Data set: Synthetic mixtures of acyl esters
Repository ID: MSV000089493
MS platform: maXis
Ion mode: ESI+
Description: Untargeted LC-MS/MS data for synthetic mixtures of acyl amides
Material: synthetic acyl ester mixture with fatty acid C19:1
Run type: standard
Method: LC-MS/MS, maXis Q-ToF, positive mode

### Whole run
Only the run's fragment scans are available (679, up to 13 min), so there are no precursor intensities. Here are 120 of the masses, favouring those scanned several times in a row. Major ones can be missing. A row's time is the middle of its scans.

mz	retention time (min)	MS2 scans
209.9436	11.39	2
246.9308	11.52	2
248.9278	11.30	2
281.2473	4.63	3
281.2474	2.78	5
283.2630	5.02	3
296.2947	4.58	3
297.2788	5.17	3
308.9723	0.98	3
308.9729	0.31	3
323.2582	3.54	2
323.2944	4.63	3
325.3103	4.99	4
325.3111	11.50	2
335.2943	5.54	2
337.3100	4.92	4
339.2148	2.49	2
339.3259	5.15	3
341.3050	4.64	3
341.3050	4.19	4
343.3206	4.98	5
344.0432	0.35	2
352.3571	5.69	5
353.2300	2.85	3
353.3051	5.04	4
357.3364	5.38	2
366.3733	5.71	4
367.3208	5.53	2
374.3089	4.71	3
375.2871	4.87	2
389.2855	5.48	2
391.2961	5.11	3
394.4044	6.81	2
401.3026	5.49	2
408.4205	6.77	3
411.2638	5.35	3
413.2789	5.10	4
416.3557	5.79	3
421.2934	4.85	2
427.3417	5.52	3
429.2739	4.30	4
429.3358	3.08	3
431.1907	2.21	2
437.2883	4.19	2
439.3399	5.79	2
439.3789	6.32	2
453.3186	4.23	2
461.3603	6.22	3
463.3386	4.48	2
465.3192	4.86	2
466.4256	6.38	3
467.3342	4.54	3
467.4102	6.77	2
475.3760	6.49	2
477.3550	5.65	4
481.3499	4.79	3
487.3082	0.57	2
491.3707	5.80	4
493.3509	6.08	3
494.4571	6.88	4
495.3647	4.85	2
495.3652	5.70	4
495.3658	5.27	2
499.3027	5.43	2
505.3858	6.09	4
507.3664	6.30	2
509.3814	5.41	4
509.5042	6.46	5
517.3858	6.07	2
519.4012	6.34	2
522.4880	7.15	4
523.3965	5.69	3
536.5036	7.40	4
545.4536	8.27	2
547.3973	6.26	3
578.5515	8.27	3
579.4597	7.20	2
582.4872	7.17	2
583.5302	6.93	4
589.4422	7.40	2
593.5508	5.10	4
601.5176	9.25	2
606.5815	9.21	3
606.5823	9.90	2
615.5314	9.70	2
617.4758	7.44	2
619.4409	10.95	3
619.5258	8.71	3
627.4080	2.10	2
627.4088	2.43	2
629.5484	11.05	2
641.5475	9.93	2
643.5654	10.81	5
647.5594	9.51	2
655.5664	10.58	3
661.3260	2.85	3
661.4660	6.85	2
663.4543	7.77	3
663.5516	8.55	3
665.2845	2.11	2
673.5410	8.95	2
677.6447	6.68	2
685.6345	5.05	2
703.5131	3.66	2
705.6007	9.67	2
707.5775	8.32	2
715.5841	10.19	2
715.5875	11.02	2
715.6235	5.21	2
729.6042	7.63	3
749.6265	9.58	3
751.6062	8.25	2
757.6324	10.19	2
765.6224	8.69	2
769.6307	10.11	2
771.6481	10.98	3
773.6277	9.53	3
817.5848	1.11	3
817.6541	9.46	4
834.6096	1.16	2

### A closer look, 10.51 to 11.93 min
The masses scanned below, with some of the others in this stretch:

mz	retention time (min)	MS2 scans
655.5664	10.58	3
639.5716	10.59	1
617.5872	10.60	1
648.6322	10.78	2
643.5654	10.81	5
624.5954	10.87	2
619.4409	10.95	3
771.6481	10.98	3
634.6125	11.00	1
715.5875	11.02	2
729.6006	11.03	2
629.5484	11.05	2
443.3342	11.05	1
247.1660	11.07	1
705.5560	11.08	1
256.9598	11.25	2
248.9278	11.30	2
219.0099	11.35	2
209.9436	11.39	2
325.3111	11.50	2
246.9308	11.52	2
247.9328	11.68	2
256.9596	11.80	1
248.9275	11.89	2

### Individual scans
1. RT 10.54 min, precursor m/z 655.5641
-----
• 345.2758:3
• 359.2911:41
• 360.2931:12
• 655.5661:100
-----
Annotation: The ion is C43H75O4+. This scan alone may not settle the call.

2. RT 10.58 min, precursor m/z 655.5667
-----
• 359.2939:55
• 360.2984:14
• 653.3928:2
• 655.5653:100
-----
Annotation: The ion is C43H75O4+. Likely class: Steroids and steroid derivatives. This scan alone may not settle the call.
Assigned peaks: 655.5653 = C43H75O4+ precursor; 359.2939 = C24H39O2+

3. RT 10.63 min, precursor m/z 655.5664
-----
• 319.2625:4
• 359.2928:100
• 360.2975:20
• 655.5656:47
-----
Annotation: [M+H]+ of *OC1CCC2(C)C(CCC3C2CCC2(C)C(C(C)CCC(=O)O)CCC32)C1 with * = one 19:1 acyl chain, C43H74O4; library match, given at the level the spectrum supports. The chain is known only by its carbons and double bonds.
Assigned peaks: 655.5656 = C43H75O4+ precursor; 359.2928 = C24H39O2+; 319.2625 = C21H35O2+

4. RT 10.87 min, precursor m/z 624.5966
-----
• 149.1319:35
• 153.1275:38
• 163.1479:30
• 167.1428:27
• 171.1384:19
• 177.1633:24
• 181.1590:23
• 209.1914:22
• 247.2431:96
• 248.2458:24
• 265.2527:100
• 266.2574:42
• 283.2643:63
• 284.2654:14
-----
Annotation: Low-mass fragments fit 171.1384 C10H19O2+, 167.1428 C11H19O+, 163.1479 C12H19+, 153.1275 C10H17O+. No formula scored well. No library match.

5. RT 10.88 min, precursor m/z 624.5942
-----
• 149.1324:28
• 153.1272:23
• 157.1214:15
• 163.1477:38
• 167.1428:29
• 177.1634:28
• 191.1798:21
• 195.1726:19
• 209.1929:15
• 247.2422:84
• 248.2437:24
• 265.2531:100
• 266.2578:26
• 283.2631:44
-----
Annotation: Ranked ion formulas (unconfirmed): C39H78NO4+ 0.71. If C39H78NO4+: assigned product ions: 283.2631 C18H35O2+, 265.2531 C18H33O+, 247.2422 C18H31+, 191.1798 C14H23+, 177.1634 C13H21+, 167.1428 C11H19O+, 163.1477 C12H19+, 157.1214 C9H17O2+, 153.1272 C10H17O+. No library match.

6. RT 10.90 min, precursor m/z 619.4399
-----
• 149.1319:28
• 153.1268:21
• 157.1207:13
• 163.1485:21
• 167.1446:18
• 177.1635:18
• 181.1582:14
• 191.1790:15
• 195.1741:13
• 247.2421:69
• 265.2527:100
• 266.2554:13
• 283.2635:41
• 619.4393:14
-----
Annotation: Low-mass fragments fit 163.1485 C12H19+. No formula scored well. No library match.

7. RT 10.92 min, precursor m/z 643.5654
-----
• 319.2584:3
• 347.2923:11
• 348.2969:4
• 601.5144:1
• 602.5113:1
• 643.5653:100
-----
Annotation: Tentative composition C42H75O4+. This scan alone may not settle the call.
Assigned peaks: 643.5653 = C42H75O4+ precursor; 347.2923 = C23H39O2+

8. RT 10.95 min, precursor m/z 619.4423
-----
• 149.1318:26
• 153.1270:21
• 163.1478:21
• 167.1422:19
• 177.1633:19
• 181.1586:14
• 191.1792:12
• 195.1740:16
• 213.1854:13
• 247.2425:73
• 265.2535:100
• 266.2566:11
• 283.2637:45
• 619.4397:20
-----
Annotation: Low-mass fragments fit 163.1478 C12H19+, 153.1270 C10H17O+. No formula scored well. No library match.

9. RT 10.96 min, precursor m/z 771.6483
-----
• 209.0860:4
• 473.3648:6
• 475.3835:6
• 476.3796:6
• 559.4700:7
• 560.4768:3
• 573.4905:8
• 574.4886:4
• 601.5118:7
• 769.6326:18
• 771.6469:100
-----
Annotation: Tentative composition C47H88NaO6+. This scan alone may not settle the call.

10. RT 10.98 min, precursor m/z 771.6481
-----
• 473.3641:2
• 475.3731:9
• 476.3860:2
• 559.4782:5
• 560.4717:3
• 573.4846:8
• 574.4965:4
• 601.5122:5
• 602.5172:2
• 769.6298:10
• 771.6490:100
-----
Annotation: Tentative composition C47H88NaO6+. This scan alone may not settle the call.

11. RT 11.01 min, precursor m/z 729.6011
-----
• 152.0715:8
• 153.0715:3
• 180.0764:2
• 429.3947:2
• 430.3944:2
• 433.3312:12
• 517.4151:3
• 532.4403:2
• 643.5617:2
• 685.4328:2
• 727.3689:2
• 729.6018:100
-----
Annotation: The ion is C44H82NaO6+. This scan alone may not settle the call.

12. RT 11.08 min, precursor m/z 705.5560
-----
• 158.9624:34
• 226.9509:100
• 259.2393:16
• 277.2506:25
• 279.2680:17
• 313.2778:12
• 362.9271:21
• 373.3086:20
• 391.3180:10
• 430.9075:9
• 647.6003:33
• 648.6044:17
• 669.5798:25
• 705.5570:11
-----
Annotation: Mass differences fit HCl to 669.5798. No formula scored well. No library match.

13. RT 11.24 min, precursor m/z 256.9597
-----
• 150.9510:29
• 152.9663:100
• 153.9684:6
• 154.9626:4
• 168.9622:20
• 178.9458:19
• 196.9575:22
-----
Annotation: Reads as inorganic or metal-containing ion.

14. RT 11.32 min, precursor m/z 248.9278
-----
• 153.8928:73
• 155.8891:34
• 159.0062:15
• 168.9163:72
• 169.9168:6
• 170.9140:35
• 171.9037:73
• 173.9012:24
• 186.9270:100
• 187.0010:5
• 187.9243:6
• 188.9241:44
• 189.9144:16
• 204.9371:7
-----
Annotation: Reads as inorganic or metal-containing ion.

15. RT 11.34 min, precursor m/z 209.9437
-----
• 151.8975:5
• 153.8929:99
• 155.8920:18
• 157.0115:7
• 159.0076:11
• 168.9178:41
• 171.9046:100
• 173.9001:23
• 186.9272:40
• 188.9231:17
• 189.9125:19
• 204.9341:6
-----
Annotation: Reads as inorganic or metal-containing ion.

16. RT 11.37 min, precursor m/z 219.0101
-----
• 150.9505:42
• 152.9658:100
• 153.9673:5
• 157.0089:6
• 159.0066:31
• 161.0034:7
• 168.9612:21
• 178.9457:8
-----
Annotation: Reads as inorganic or metal-containing ion.

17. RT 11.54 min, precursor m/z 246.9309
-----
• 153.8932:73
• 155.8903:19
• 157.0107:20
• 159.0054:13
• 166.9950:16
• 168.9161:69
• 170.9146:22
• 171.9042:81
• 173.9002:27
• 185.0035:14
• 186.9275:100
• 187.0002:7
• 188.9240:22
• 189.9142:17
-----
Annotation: Reads as inorganic or metal-containing ion.

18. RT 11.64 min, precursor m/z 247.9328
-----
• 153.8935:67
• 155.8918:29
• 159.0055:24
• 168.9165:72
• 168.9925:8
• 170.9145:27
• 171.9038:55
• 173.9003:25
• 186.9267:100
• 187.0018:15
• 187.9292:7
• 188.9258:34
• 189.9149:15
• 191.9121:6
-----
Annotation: Reads as inorganic or metal-containing ion.

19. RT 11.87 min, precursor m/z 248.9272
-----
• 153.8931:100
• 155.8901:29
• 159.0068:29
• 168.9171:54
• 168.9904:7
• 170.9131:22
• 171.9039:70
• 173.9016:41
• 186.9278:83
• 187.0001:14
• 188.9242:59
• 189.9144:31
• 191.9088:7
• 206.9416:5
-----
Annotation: Reads as inorganic or metal-containing ion.

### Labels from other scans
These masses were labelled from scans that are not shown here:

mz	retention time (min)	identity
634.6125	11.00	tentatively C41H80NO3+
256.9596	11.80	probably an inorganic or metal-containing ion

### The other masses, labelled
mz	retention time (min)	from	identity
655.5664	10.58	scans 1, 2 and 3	probably C43H74O4 [M+H]+
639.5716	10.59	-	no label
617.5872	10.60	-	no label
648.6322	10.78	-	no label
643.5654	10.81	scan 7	tentatively C42H75O4+
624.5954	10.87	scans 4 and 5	no label
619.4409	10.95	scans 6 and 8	no label
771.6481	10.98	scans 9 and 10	tentatively C47H88NaO6+
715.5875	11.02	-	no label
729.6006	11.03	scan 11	probably C44H82NaO6+
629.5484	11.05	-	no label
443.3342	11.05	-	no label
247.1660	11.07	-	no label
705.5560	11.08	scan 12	no label
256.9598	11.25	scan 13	probably an inorganic or metal-containing ion
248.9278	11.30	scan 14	probably an inorganic or metal-containing ion
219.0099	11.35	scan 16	probably an inorganic or metal-containing ion
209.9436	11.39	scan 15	probably an inorganic or metal-containing ion
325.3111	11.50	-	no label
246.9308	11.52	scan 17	probably an inorganic or metal-containing ion
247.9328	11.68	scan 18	probably an inorganic or metal-containing ion
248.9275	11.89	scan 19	probably an inorganic or metal-containing ion